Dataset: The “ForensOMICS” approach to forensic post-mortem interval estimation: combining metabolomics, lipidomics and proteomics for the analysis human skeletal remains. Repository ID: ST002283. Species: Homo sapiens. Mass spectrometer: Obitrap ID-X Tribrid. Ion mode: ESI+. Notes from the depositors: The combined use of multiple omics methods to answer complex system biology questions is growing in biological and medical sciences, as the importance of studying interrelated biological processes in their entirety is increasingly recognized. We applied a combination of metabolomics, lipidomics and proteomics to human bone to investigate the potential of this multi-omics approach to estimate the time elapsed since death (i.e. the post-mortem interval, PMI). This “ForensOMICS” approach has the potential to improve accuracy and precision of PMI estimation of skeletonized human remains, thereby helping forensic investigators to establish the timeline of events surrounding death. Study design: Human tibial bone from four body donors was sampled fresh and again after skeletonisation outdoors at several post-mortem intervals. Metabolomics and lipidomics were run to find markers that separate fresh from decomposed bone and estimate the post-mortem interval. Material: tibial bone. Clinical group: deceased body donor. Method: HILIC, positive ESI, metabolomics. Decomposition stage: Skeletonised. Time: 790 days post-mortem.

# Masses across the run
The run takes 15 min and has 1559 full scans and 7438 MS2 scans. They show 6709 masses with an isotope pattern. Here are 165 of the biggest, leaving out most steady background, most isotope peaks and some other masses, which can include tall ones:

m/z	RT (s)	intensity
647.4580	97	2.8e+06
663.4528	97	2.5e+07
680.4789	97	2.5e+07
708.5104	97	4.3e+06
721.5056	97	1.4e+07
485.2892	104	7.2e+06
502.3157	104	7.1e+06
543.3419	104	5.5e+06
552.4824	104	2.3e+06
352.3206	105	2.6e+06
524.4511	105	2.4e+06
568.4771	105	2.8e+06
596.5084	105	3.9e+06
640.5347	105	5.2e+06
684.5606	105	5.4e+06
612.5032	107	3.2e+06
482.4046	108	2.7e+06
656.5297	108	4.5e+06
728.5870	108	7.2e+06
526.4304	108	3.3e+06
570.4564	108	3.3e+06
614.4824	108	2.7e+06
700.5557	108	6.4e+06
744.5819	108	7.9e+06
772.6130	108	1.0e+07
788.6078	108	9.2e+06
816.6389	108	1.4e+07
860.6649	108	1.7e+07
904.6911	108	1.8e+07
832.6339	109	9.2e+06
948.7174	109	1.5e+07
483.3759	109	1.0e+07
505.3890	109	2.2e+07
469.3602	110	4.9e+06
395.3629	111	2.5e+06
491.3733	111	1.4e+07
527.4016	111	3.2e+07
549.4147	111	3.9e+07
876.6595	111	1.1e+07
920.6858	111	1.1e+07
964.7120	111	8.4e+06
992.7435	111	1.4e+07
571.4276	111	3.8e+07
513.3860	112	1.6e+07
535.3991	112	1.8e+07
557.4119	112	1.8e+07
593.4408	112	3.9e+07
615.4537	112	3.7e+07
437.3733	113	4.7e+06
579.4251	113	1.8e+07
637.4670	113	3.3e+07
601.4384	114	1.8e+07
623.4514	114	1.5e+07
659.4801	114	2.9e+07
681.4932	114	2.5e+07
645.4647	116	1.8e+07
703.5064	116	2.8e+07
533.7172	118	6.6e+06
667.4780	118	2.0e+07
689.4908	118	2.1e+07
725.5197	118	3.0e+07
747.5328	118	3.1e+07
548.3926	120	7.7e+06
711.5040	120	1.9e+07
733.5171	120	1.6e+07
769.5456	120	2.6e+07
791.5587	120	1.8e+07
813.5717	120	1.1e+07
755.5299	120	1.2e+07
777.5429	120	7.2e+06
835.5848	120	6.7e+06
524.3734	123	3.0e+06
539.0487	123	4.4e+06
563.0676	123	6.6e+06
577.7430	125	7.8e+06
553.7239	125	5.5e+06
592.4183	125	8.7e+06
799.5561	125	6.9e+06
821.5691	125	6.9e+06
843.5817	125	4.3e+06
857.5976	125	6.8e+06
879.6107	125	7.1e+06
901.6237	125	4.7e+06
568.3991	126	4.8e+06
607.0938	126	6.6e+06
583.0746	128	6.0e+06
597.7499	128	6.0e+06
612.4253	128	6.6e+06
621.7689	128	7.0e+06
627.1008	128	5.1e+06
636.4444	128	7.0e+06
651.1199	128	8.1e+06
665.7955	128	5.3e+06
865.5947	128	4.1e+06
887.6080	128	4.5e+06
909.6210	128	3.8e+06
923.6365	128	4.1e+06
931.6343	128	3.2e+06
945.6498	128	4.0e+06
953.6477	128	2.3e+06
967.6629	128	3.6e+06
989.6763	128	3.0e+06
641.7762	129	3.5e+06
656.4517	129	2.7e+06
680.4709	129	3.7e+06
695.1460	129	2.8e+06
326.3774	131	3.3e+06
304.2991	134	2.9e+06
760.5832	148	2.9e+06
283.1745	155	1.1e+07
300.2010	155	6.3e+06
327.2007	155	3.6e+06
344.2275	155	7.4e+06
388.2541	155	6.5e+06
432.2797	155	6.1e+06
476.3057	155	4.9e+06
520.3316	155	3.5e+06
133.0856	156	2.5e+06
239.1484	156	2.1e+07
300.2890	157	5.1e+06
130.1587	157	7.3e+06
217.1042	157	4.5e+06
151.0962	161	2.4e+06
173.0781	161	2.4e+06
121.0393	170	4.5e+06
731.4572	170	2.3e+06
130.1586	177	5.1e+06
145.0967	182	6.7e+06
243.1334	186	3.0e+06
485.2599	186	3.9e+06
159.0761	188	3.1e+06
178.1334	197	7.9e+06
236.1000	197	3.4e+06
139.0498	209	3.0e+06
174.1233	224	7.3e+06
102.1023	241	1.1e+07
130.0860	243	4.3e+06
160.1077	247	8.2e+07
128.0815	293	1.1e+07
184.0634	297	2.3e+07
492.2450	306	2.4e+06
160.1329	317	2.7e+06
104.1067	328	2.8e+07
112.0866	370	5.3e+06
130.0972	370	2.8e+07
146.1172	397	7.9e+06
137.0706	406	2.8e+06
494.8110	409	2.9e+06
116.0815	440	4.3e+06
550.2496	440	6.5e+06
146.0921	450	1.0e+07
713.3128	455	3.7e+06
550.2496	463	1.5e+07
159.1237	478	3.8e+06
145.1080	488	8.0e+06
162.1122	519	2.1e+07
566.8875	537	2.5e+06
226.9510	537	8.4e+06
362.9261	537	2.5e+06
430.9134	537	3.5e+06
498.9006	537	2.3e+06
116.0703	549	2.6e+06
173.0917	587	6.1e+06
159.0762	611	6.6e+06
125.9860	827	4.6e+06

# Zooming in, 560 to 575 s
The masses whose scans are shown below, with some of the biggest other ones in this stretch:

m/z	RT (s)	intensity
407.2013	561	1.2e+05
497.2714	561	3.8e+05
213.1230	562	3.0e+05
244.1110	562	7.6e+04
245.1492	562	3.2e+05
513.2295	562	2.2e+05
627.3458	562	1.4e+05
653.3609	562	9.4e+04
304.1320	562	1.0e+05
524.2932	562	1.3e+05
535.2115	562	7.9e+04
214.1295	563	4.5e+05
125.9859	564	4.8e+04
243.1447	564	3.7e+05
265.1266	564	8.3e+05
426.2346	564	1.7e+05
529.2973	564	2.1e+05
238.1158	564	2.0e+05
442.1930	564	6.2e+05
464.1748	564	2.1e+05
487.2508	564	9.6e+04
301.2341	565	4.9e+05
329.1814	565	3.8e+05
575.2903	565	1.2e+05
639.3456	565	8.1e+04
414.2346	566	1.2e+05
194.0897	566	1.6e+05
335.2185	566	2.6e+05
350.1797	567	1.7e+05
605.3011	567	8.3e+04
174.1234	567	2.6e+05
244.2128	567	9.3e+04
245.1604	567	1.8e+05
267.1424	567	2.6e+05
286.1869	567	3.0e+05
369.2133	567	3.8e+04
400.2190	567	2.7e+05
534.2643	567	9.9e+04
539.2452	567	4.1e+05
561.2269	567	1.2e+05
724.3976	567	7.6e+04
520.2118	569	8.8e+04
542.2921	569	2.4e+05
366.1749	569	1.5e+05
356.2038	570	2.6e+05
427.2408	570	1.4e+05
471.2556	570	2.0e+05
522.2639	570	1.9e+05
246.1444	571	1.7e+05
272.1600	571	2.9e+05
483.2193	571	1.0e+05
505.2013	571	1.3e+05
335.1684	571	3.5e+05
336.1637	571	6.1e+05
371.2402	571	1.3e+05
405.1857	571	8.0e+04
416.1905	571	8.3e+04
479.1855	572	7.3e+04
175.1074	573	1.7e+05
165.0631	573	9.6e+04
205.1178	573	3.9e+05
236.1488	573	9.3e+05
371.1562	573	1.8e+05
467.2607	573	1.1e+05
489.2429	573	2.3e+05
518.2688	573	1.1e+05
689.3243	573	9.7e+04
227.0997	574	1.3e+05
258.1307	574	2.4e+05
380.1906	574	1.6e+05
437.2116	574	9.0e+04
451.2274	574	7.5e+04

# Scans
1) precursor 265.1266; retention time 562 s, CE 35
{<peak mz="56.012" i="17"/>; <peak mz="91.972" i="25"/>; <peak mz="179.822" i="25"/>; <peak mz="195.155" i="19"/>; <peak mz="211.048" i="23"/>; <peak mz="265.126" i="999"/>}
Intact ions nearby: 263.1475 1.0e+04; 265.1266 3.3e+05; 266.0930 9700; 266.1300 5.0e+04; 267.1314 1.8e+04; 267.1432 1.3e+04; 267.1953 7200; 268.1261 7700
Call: Composition C10H18N4NaO3+; not identified further. Another ion of the same compound would help confirm this.

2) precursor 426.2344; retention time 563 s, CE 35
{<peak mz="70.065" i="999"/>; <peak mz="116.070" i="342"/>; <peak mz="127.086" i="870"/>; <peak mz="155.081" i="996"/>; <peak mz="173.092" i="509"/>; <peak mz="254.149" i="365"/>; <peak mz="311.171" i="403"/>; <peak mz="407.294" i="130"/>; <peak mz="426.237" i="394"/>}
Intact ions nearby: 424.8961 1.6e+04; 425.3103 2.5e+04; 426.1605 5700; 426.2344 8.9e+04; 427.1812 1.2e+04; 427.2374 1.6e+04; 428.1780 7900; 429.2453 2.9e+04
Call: Tentatively CC(C)C(NC(=O)C1CCCN1C(=O)CN)C(=O)NCC(=O)N1CCCC1C(=O)O or a related isomer (C19H31N5O6, [M+H]+).
Fragment ions: m/z 70.065 C4H8N+ | m/z 116.070 C5H10NO2+ | m/z 127.086 C6H11N2O+ | m/z 155.081 C7H11N2O2+ | m/z 173.092 C7H13N2O3+ | m/z 254.149 C12H20N3O3+ | m/z 311.171 C14H23N4O4+ | m/z 426.237 C19H32N5O6+ (precursor)

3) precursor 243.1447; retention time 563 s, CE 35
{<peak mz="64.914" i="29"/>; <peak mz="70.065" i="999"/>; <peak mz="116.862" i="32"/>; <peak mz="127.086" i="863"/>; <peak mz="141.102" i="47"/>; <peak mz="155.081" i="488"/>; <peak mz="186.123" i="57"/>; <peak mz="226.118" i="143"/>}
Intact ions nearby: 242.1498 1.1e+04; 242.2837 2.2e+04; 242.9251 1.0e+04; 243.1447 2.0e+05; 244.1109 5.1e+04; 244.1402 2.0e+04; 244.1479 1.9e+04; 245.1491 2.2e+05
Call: Likely formula C10H18N4O3 ([M+H]+, ion C10H19N4O3+).
Candidates for C10H18N4O3 [M+H]+, with the chance of each: CC(NC(=O)C1CCCN1C(=O)CN)C(N)=O (in silico): 23% | not listed: 77%
Fragment ions: m/z 70.065 C4H8N+ | m/z 127.086 C6H11N2O+ | m/z 141.102 C7H13N2O+ | m/z 155.081 C7H11N2O2+ loss of C3H8N2O | m/z 186.123 C8H16N3O2+ loss of C2H3NO | m/z 226.118 C10H16N3O3+ loss of NH3

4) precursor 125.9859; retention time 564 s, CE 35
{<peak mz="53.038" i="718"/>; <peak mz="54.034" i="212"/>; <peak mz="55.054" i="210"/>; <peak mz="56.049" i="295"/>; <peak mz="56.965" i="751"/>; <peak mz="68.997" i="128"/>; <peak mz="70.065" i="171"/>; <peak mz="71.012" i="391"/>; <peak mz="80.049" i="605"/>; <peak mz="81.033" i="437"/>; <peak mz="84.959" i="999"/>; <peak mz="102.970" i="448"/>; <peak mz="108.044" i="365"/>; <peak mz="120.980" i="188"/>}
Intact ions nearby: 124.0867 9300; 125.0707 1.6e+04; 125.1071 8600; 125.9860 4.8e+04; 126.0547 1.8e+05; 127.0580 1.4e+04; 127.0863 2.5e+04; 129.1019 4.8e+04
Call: No formula scored well. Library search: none. The spectrum may be mixed.

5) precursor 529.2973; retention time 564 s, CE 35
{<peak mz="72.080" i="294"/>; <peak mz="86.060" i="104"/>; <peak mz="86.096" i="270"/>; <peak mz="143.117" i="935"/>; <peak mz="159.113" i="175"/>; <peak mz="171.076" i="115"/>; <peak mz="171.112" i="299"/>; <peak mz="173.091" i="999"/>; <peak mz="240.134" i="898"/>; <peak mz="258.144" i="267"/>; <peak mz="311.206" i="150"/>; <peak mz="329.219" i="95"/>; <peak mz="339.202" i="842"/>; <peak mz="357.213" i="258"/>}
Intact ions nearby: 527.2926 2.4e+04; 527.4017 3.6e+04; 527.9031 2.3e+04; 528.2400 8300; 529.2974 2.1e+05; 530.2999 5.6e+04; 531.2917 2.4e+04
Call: Likely formula C23H40N6O8 ([M+H]+, ion C23H41N6O8+). A better scan would help confirm this.
Fragment ions: m/z 72.080 C4H10N+ | m/z 86.060 C4H8NO+ | m/z 86.096 C5H12N+ | m/z 143.117 C7H15N2O+ | m/z 159.113 C7H15N2O2+ | m/z 171.076 C7H11N2O3+ | m/z 171.112 C8H15N2O2+ | m/z 173.091 C7H13N2O3+ | m/z 240.134 C11H18N3O3+ | m/z 258.144 C11H20N3O4+ | m/z 311.206 C15H27N4O3+ | m/z 339.202 C16H27N4O4+ | m/z 357.213 C18H31NO6+•

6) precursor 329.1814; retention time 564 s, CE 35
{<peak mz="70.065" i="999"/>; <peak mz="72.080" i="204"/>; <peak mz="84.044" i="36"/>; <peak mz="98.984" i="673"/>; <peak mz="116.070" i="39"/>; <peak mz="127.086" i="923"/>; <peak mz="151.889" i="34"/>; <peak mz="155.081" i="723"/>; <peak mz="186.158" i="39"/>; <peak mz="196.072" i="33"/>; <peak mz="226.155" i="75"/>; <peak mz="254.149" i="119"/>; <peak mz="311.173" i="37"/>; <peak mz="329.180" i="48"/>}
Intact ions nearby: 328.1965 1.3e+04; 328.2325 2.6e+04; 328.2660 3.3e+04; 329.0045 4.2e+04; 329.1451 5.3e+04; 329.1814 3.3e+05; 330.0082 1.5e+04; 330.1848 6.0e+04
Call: Likely formula C14H24N4O5 ([M+H]+, ion C14H25N4O5+). Class: Polypeptides.
Candidates for C14H24N4O5 [M+H]+, with the chance of each: CC(C)C(NC(=O)C1CCCN1C(=O)CN)C(=O)NCC(=O)O (in silico): 19% | not listed: 81%
Fragment ions: m/z 70.065 C4H8N+ | m/z 72.080 C4H10N+ | m/z 127.086 C6H11N2O+ | m/z 155.081 C7H11N2O2+ | m/z 254.149 C12H20N3O3+ loss of C2H5NO2 | m/z 329.180 C14H25N4O5+ (precursor)

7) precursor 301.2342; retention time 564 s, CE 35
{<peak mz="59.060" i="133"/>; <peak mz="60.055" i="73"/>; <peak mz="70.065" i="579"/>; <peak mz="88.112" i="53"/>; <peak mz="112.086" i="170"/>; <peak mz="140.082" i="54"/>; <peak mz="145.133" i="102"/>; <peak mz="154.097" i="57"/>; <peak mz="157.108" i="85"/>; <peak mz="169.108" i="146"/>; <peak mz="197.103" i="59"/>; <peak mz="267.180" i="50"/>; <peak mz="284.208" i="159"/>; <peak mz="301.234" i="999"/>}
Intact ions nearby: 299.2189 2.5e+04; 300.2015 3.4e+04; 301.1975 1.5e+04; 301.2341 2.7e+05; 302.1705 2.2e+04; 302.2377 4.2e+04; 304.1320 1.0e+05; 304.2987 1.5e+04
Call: Likely formula C13H28N6O2 ([M+H]+, ion C13H29N6O2+). Class: Carboxylic acids and derivatives.
Candidates for C13H28N6O2 [M+H]+, with the chance of each: CC(C)CCNC(=O)CNC(=O)C(N)CCCN=C(N)N (in silico): 9% | CCC(C)CNC(=O)CNC(=O)C(N)CCCN=C(N)N (in silico): 8% | not listed: 83%
Fragment ions: m/z 59.060 C2H7N2+ | m/z 70.065 C4H8N+ | m/z 88.112 C5H14N+ | m/z 112.086 C5H10N3+ | m/z 140.082 C6H10N3O+ | m/z 145.133 C7H17N2O+ | m/z 154.097 C7H12N3O+ | m/z 157.108 C6H13N4O+ | m/z 169.108 C7H13N4O+ | m/z 284.208 C13H26N5O2+ loss of NH3 | m/z 301.234 C13H29N6O2+ (precursor)

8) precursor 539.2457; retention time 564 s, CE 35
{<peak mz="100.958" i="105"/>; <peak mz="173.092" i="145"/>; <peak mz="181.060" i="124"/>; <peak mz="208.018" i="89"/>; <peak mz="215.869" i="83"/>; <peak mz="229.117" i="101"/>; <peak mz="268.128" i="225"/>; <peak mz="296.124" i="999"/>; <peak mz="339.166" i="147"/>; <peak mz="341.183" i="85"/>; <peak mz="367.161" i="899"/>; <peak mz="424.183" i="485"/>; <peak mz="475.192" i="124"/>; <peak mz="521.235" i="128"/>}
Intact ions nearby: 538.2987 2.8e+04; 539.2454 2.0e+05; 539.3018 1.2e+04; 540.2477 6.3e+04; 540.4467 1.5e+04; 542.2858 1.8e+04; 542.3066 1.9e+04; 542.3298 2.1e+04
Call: Best ion formula, uncertain: C23H35N6O9+.
Fragment ions: m/z 173.092 C7H13N2O3+ | m/z 181.060 C8H9N2O3+ | m/z 208.018 C4H6N3O7+ | m/z 229.117 C10H17N2O4+ | m/z 268.128 C12H18N3O4+ | m/z 296.124 C13H18N3O5+ | m/z 367.161 C18H25NO7+• | m/z 475.192 C21H27N6O7+ | m/z 521.235 C23H33N6O8+ loss of H2O

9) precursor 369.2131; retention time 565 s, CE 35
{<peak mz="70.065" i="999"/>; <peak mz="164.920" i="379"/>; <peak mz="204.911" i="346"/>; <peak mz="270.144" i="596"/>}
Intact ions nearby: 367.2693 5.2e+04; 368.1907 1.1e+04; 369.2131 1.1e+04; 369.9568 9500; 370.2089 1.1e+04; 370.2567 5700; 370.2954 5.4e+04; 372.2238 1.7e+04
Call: Tentatively Pro-Val-Gly-Pro, CC(C)C(NC(=O)C1CCCN1)C(=O)NCC(=O)N1CCCC1C(=O)O or a related isomer (C17H28N4O5, [M+H]+). Class: Polypeptides. A better scan would help confirm this.
Fragment ions: m/z 70.065 C4H8N+ | m/z 270.144 C12H20N3O4+ loss of C5H9NO

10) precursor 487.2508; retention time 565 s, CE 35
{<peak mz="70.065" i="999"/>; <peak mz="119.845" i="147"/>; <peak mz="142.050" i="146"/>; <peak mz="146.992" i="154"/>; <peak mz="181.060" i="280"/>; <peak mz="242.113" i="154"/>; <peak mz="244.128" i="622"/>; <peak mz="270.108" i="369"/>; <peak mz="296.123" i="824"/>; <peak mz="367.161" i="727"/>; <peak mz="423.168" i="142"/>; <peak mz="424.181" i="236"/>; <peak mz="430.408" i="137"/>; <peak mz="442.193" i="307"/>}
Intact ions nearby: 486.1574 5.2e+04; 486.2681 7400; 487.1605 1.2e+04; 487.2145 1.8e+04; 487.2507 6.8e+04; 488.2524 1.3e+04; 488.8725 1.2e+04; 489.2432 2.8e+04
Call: The ion at 244.128 would be the monomer if this is a proton-bound dimer. Losses from the precursor: C2H7N to 442.193. No formula scored well. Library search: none.

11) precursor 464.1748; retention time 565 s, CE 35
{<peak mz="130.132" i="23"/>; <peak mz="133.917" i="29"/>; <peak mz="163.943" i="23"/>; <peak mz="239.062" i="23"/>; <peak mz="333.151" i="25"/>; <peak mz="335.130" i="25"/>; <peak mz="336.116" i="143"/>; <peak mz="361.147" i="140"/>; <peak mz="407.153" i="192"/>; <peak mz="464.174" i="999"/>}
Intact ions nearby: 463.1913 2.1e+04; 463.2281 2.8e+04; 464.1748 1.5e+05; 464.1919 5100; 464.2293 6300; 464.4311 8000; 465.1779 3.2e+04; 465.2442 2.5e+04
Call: Likely formula C18H27N5O8 ([M+Na]+, ion C18H27N5NaO8+). Another ion of the same compound would help confirm this.
Fragment ions: m/z 335.130 C13H20N4NaO5+ | m/z 336.116 C13H19N3NaO6+ | m/z 361.147 C15H22N4NaO5+ | m/z 407.153 C16H24N4NaO7+ loss of C2H3NO | m/z 464.174 C18H27N5NaO8+ (precursor)

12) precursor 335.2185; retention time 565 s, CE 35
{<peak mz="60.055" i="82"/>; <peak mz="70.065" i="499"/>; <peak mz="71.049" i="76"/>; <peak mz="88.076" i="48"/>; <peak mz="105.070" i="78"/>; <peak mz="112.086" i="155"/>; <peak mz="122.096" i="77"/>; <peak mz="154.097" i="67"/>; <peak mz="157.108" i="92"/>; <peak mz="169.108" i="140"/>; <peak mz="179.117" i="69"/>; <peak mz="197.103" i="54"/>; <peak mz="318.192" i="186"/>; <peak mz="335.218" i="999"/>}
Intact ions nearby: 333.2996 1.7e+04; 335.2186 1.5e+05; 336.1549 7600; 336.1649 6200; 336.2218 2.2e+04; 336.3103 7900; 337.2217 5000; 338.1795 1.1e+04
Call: Likely formula C16H26N6O2 ([M+H]+, ion C16H27N6O2+). Class: Carboxylic acids and derivatives.
Candidates for C16H26N6O2 [M+H]+, with the chance of each: NC(N)=NCCCC(N)C(=O)NCC(=O)NCCc1ccccc1 (in silico): 22% | not listed: 78%
Fragment ions: m/z 70.065 C4H8N+ | m/z 71.049 C4H7O+ | m/z 88.076 C4H10NO+ | m/z 105.070 C8H9+ | m/z 112.086 C5H10N3+ | m/z 122.096 C8H12N+ | m/z 154.097 C7H12N3O+ | m/z 157.108 C6H13N4O+ | m/z 169.108 C7H13N4O+ | m/z 179.117 C10H15N2O+ | m/z 197.103 C8H13N4O2+ | m/z 318.192 C16H24N5O2+ loss of NH3 | m/z 335.218 C16H27N6O2+ (precursor)

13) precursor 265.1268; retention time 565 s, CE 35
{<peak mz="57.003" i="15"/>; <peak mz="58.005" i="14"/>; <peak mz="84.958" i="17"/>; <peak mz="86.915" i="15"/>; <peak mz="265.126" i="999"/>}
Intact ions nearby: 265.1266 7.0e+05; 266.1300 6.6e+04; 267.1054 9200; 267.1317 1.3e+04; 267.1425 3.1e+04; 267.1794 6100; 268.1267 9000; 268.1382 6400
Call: Comes out with scan 3, and the two masses fit one molecule, C10H18N4O3, as [M+H]+ there and [M+Na]+ here. So this ion is probably C10H18N4NaO3+.

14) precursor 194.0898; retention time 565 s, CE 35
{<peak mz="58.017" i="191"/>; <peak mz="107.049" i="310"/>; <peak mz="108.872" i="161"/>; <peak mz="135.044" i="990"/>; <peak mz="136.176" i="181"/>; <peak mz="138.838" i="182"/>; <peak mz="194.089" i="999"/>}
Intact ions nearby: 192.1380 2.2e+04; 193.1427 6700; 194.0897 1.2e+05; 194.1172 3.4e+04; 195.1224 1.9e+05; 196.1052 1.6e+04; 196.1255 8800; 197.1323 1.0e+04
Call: Composition C7H13N3NaO2+; not identified further. Another ion of the same compound would help confirm this.

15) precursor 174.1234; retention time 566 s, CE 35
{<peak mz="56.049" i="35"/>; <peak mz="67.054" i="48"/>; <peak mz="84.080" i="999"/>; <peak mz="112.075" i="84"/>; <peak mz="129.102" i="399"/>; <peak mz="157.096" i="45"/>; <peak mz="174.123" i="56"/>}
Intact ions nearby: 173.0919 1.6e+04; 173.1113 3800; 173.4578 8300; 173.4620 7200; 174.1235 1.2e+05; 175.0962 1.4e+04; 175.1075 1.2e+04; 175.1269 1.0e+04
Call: Likely formula C7H15N3O2 ([M+H]+, ion C7H16N3O2+). Class: Carboxylic acids and derivatives.
Fragment ions: m/z 67.054 C5H7+ | m/z 84.080 C5H10N+ loss of C2H6N2O2 | m/z 112.075 C6H10NO+ loss of CH6N2O | m/z 129.102 C6H13N2O+ loss of CH3NO | m/z 157.096 C7H13N2O2+ loss of NH3 | m/z 174.123 C7H16N3O2+ (precursor)

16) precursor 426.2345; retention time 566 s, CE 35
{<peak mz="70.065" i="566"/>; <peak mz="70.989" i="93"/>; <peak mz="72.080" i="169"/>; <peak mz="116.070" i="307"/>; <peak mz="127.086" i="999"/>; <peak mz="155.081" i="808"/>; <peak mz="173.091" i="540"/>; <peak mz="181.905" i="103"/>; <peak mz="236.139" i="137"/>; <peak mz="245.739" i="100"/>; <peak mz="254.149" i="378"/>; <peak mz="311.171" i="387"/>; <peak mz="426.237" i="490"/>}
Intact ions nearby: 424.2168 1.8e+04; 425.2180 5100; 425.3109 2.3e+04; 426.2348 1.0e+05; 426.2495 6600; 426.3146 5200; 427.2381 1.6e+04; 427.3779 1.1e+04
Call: Likely CC(C)C(NC(=O)C1CCCN1C(=O)CN)C(=O)NCC(=O)N1CCCC1C(=O)O or a close isomer (C19H31N5O6, [M+H]+). Class: Polypeptides.
Fragment ions: m/z 70.065 C4H8N+ | m/z 72.080 C4H10N+ | m/z 116.070 C5H10NO2+ | m/z 127.086 C6H11N2O+ | m/z 155.081 C7H11N2O2+ | m/z 173.091 C7H13N2O3+ | m/z 236.139 C12H18N3O2+ | m/z 254.149 C12H20N3O3+ | m/z 311.171 C14H23N4O4+ | m/z 426.237 C19H32N5O6+ (precursor)

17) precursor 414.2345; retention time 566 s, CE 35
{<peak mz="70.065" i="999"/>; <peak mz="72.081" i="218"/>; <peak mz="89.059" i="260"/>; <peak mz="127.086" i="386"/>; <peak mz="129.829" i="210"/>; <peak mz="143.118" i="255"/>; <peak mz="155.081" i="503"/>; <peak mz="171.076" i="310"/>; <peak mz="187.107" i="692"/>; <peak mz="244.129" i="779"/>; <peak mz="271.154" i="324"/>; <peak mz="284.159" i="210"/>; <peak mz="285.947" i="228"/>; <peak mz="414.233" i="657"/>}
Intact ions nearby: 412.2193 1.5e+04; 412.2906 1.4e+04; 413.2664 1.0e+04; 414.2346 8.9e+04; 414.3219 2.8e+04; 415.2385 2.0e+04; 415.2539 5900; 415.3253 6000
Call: Tentatively CC(N)C(=O)NC(C(=O)NCC(=O)N1CCCC1C(=O)NC(C)C(=O)O)C(C)C or a related isomer (C18H31N5O6, [M+H]+). Class: Polypeptides. A better scan would help confirm this.
Candidates for C18H31N5O6 [M+H]+, with the chance of each: CC(N)C(=O)NC(C(=O)NCC(=O)N1CCCC1C(=O)NC(C)C(=O)O)C(C)C: 35% | CC(NC(=O)C1CCCN1C(=O)CNC(=O)C(C)NC(=O)C(N)C(C)C)C(=O)O (in silico): 3% | not listed: 62%
Fragment ions: m/z 70.065 C4H8N+ | m/z 72.081 C4H10N+ | m/z 89.059 C4H9O2+ | m/z 127.086 C6H11N2O+ | m/z 143.118 C7H15N2O+ | m/z 155.081 C7H11N2O2+ | m/z 171.076 C7H11N2O3+ | m/z 187.107 C8H15N2O3+ | m/z 244.129 C10H18N3O4+ | m/z 284.159 C13H22N3O4+ | m/z 414.233 C18H32N5O6+ (precursor)

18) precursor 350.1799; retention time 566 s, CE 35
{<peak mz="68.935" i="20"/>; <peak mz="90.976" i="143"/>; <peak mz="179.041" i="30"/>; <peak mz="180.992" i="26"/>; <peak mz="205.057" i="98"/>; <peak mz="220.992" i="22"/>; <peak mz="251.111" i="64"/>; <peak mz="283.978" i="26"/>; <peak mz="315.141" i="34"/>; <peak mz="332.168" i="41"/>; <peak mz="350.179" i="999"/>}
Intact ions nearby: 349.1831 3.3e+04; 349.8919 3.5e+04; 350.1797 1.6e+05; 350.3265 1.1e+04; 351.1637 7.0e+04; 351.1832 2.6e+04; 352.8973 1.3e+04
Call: Losses from the precursor: H2O to 332.168, H2O + NH3 to 315.141. No formula scored well. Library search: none.

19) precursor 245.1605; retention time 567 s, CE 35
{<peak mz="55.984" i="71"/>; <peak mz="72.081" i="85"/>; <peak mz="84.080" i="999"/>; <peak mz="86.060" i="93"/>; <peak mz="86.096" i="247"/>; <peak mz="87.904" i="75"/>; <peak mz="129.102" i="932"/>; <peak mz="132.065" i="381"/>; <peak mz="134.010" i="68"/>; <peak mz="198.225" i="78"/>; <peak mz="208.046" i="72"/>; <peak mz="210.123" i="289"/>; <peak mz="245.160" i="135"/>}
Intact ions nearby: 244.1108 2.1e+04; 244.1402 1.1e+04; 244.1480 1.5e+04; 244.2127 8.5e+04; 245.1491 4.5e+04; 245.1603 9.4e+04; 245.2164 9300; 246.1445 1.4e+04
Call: Best ion formula, uncertain: C10H21N4O3+. Class: Carboxylic acids and derivatives.
Candidates for C10H20N4O3 [M+H]+, with the chance of each: NCCCCC(N)C(=O)NC(C=O)CC(N)=O (in silico): 7% | 2,6-diamino-N-[2-oxo-2-(2-oxoethylamino)ethyl]hexanamide, NCCCCC(N)C(=O)NCC(=O)NCC=O: 6% | not listed: 87%
Fragment ions: m/z 72.081 C4H10N+ | m/z 84.080 C5H10N+ | m/z 86.060 C4H8NO+ | m/z 86.096 C5H12N+ | m/z 129.102 C6H13N2O+ | m/z 132.065 C5H10NO3+ | m/z 210.123 C10H16N3O2+ loss of H2O + NH3 | m/z 245.160 C10H21N4O3+ (precursor)

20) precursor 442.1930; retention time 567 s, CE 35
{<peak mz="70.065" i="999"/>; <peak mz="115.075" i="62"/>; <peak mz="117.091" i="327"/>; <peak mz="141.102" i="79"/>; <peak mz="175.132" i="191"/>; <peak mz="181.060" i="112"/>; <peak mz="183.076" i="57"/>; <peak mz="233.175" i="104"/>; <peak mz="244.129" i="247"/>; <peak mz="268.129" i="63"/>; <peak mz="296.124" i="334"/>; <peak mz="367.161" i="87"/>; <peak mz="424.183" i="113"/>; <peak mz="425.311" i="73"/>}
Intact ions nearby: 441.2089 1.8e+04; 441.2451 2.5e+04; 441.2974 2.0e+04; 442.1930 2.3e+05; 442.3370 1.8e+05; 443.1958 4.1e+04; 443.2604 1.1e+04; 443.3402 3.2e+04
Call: Appears at about the same time as scan 11, and the two masses fit one molecule, C18H27N5O8, as [M+Na]+ there and [M+H]+ here. Going by this scan only: Reads as metal adduct ion.

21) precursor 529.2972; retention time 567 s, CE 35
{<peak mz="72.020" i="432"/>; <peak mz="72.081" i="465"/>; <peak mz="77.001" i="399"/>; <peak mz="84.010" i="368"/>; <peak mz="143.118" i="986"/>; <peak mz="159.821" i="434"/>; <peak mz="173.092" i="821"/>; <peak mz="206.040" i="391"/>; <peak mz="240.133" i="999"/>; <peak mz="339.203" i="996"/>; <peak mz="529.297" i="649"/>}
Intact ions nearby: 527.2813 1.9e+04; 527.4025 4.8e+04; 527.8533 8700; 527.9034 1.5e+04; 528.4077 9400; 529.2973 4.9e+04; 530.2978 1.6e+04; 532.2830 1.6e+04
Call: Likely formula C23H40N6O8 ([M+H]+, ion C23H41N6O8+).
Fragment ions: m/z 72.081 C4H10N+ | m/z 143.118 C7H15N2O+ | m/z 173.092 C7H13N2O3+ | m/z 206.040 C5H8N3O6+ | m/z 240.133 C11H18N3O3+ | m/z 339.203 C18H29NO5+• | m/z 529.297 C23H41N6O8+ (precursor)

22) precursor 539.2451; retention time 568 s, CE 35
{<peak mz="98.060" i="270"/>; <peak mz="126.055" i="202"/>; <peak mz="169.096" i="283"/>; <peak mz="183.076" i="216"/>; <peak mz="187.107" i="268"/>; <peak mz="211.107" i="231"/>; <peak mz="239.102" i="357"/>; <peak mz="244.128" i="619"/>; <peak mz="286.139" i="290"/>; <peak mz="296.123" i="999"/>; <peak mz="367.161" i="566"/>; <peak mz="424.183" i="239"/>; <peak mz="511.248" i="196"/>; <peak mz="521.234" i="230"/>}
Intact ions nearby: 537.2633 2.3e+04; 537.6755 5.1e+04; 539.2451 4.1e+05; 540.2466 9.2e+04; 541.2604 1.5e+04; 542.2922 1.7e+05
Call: Losses from the precursor: H2O to 521.234. No formula scored well. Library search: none.

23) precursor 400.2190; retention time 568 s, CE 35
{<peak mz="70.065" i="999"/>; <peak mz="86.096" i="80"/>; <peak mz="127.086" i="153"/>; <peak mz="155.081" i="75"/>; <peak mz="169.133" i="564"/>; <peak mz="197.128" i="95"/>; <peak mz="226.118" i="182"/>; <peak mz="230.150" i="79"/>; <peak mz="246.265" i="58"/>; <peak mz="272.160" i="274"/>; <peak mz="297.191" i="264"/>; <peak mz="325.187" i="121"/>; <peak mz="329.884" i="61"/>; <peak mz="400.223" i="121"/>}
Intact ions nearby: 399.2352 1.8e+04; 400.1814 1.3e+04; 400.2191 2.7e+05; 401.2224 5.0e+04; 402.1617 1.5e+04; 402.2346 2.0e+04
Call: Likely formula C17H29N5O6 ([M+H]+, ion C17H30N5O6+). Class: Polypeptides.
Candidates for C17H29N5O6 [M+H]+, with the chance of each: CC(N)C(=O)NCC(=O)N1CCCC1C(=O)NC(C(=O)NCC(=O)O)C(C)C (in silico): 15% | CC(NC(=O)CN)C(=O)N1CCCC1C(=O)NC(C(=O)NCC(=O)O)C(C)C (in silico): 3% | not listed: 82%
Fragment ions: m/z 70.065 C4H8N+ | m/z 86.096 C5H12N+ | m/z 127.086 C6H11N2O+ | m/z 155.081 C7H11N2O2+ | m/z 169.133 C9H17N2O+ | m/z 197.128 C10H17N2O2+ | m/z 226.118 C10H16N3O3+ | m/z 230.150 C10H20N3O3+ | m/z 272.160 C12H22N3O4+ | m/z 297.191 C14H25N4O3+

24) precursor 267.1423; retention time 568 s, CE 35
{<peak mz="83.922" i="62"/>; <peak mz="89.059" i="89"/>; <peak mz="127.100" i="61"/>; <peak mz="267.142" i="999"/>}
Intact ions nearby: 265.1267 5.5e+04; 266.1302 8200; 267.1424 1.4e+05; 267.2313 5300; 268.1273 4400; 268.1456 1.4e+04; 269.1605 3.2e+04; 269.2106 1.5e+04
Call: Best ion formula, uncertain: C10H20N4NaO3+. Another ion of the same compound would help confirm this.

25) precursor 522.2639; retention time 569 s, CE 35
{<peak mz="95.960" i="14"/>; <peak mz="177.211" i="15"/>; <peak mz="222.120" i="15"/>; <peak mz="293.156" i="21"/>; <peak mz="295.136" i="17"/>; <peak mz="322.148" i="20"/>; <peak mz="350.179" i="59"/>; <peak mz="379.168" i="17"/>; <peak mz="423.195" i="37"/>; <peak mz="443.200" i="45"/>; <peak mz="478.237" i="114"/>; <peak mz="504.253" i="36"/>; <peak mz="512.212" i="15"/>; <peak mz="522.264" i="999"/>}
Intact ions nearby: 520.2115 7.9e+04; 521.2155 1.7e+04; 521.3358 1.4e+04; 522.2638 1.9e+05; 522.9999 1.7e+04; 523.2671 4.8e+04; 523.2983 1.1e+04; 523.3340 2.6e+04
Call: Best ion formula, uncertain: C21H37N7NaO7+.
Fragment ions: m/z 222.120 C9H17N3NaO2+ | m/z 293.156 C9H21N6O5+ | m/z 295.136 C11H20N4NaO4+ | m/z 322.148 C12H21N5NaO4+ | m/z 350.179 C14H25N5NaO4+ | m/z 379.168 C14H24N6NaO5+ | m/z 423.195 C16H28N6NaO6+ loss of C5H9NO | m/z 478.237 C19H33N7NaO6+ loss of C2H4O | m/z 504.253 C21H35N7NaO6+ loss of H2O | m/z 522.264 C21H37N7NaO7+ (precursor)

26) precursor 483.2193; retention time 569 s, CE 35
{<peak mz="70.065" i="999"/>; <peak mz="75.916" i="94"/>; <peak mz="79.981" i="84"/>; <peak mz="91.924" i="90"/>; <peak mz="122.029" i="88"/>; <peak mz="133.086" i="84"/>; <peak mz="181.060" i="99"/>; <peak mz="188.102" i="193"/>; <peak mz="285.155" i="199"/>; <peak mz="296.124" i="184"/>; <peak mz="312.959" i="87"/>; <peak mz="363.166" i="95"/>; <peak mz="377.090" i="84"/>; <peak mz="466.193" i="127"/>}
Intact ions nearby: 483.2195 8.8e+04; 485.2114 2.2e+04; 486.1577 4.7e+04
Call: Best ion formula, uncertain: C20H31N6O8+. Another ion of the same compound would help confirm this.
Fragment ions: m/z 70.065 C4H8N+ | m/z 133.086 C6H13O3+ | m/z 181.060 C8H9N2O3+ | m/z 188.102 C7H14N3O3+ | m/z 285.155 C12H21N4O4+ | m/z 296.124 C13H18N3O5+ | m/z 466.193 C20H28N5O8+ loss of NH3

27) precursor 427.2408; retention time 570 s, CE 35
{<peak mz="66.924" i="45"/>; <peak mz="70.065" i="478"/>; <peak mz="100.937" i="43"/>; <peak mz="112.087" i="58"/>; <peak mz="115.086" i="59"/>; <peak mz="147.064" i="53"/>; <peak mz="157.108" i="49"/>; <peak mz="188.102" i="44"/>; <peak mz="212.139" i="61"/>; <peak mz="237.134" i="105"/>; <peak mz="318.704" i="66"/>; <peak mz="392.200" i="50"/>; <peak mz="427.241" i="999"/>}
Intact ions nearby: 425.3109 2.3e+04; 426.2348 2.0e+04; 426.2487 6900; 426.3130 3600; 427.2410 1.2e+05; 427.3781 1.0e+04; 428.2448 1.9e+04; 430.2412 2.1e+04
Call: No formula scored well. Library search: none.

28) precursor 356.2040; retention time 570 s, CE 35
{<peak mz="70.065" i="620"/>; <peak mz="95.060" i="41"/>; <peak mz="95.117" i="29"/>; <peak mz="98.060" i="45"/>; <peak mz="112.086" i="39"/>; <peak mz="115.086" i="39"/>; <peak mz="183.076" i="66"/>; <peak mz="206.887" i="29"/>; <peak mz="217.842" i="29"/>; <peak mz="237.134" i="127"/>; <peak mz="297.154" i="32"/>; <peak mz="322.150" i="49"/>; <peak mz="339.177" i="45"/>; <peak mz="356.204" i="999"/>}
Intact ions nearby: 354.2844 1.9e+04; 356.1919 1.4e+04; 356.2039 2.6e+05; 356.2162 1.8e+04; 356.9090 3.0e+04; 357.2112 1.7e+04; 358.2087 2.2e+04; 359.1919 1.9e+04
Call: Ranked ion formulas (unconfirmed): C22H30NOS+ 0.21. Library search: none.

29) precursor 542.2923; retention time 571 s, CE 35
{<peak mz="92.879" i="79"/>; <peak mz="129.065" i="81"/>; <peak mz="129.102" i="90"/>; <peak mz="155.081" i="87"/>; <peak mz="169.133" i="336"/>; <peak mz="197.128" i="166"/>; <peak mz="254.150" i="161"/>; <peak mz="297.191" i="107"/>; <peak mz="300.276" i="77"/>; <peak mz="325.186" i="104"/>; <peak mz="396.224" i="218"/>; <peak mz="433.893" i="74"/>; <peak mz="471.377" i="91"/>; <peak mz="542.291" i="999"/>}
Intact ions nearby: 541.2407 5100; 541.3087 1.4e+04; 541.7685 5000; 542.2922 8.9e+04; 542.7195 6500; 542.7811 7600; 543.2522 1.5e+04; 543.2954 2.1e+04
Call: No formula scored well. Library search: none.

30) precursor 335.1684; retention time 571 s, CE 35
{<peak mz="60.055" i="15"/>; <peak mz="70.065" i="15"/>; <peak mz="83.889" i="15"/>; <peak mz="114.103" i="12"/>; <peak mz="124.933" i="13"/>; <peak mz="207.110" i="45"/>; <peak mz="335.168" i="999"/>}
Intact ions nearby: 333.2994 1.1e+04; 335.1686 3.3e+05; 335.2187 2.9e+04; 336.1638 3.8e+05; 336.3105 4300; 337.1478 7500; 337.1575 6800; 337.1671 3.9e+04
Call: Best ion formula, uncertain: C14H24N4NaO4+.
Candidates for C14H24N4O4 [M+Na]+, with the chance of each: CCC(C)OC1C=C(C(=O)O)CC(N=C(N)N)C1NC(C)=O: 13% | CCCCOC1C=C(C(=O)O)CC(N=C(N)N)C1NC(C)=O: 4% | not listed: 83%
Fragment ions: m/z 70.065 C4H8N+ | m/z 114.103 C5H12N3+ | m/z 207.110 C9H16N2NaO2+ | m/z 335.168 C14H24N4NaO4+ (precursor)

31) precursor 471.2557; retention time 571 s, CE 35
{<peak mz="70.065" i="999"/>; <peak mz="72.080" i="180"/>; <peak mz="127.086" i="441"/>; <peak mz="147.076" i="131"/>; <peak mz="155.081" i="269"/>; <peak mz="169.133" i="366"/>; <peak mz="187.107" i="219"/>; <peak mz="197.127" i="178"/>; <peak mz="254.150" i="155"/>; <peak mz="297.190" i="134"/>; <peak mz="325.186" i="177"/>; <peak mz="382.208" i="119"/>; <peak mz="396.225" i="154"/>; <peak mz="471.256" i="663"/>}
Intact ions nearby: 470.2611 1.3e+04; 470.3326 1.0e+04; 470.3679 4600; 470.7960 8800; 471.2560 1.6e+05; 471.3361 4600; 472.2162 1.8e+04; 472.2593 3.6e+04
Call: Likely formula C20H34N6O7 ([M+H]+, ion C20H35N6O7+). Class: Polypeptides. A better scan would help confirm this.
Fragment ions: m/z 70.065 C4H8N+ | m/z 72.080 C4H10N+ | m/z 127.086 C6H11N2O+ | m/z 147.076 C5H11N2O3+ | m/z 155.081 C7H11N2O2+ | m/z 169.133 C9H17N2O+ | m/z 187.107 C8H15N2O3+ | m/z 197.127 C10H17N2O2+ | m/z 254.150 C12H20N3O3+ | m/z 325.186 C15H25N4O4+ | m/z 471.256 C20H35N6O7+ (precursor)

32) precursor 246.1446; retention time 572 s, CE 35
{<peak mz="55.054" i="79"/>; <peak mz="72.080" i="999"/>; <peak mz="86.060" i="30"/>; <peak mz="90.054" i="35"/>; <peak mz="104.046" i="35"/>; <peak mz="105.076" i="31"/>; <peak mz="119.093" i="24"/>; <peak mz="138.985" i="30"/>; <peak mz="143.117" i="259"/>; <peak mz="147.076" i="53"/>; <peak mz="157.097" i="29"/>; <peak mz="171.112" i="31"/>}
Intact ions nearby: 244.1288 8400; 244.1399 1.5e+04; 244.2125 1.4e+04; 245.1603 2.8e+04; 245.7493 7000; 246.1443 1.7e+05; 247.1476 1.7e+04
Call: Likely formula C10H19N3O4 ([M+H]+, ion C10H20N3O4+).
Candidates for C10H19N3O4 [M+H]+, with the chance of each: Ala-Val-Gly, CC(N)C(=O)NC(C(=O)NCC(=O)O)C(C)C: 11% | not listed: 89%
Fragment ions: m/z 55.054 C4H7+ | m/z 72.080 C4H10N+ | m/z 143.117 C7H15N2O+ | m/z 147.076 C5H11N2O3+ loss of C5H9NO

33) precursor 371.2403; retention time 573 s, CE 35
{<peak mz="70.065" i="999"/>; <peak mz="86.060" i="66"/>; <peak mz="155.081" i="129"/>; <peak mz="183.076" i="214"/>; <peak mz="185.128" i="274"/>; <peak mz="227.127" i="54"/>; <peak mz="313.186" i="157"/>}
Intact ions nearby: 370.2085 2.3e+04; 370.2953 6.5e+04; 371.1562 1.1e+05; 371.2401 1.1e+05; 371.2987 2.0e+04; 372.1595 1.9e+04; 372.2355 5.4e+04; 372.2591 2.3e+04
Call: No formula scored well. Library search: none. The spectrum may be mixed.

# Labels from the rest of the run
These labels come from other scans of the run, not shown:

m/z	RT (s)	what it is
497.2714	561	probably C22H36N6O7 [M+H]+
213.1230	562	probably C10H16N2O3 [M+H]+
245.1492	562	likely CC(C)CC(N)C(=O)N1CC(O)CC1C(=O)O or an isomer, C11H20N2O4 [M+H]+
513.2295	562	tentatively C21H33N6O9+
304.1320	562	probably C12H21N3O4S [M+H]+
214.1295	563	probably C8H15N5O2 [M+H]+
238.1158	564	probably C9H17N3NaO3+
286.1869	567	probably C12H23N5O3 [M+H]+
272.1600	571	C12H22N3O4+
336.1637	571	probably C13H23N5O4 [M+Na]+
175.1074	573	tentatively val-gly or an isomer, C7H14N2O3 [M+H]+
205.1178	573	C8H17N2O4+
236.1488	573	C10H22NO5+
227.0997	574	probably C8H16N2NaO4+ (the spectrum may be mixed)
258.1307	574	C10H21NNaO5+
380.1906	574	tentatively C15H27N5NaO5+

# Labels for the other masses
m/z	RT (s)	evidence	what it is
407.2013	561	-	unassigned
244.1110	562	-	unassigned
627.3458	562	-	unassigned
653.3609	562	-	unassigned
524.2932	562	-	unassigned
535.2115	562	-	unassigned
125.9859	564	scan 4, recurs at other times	unassigned (perhaps background, or a peak's tail)
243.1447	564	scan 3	probably C10H18N4O3 [M+H]+
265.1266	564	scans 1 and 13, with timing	probably [M+Na]+ of the molecule that gives 243.1447 (C10H18N4O3)
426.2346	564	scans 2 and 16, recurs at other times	likely CC(C)C(NC(=O)C1CCCN1C(=O)CN)C(=O)NCC(=O)N1CCCC1C(=O)O or an isomer, C19H31N5O6 [M+H]+ (perhaps background, or a peak's tail)
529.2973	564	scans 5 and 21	probably C23H40N6O8 [M+H]+
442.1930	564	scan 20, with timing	probably [M+H]+ of the molecule that gives 464.1748 (C18H27N5O8)
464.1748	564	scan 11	probably C18H27N5O8 [M+Na]+
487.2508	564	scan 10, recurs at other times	unassigned (perhaps background, or a peak's tail)
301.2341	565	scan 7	probably C13H28N6O2 [M+H]+
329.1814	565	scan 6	probably C14H24N4O5 [M+H]+
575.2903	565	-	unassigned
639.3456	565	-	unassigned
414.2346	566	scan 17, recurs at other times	tentatively CC(N)C(=O)NC(C(=O)NCC(=O)N1CCCC1C(=O)NC(C)C(=O)O)C(C)C or an isomer, C18H31N5O6 [M+H]+ (perhaps background, or a peak's tail)
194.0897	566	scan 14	probably C7H13N3NaO2+
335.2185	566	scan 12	probably C16H26N6O2 [M+H]+
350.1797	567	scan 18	unassigned
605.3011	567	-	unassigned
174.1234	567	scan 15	probably C7H15N3O2 [M+H]+
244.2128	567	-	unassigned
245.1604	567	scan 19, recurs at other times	tentatively C10H21N4O3+ (perhaps background, or a peak's tail)
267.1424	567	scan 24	tentatively C10H20N4NaO3+
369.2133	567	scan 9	tentatively Pro-Val-Gly-Pro or an isomer, C17H28N4O5 [M+H]+
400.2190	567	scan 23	probably C17H29N5O6 [M+H]+
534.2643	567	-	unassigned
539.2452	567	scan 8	tentatively C23H35N6O9+
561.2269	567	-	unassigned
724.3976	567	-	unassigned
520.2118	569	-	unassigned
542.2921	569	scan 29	unassigned
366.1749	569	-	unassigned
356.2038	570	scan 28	unassigned
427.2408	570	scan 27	unassigned
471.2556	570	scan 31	probably C20H34N6O7 [M+H]+
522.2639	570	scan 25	tentatively C21H37N7NaO7+
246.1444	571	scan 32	probably C10H19N3O4 [M+H]+
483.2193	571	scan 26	tentatively C20H31N6O8+
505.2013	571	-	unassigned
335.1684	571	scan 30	tentatively C14H24N4NaO4+
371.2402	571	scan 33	unassigned
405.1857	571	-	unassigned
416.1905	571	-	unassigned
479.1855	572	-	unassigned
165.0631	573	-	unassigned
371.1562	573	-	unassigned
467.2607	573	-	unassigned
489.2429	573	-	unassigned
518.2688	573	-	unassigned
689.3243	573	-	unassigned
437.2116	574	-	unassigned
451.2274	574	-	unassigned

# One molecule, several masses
- At 564 s, 2 masses probably come from one molecule, C10H18N4O3: 243.1447 [M+H]+ and 265.1266 [M+Na]+.
- At 564 s, 2 masses probably come from one molecule, C18H27N5O8: 464.1748 [M+Na]+ and 442.1930 [M+H]+.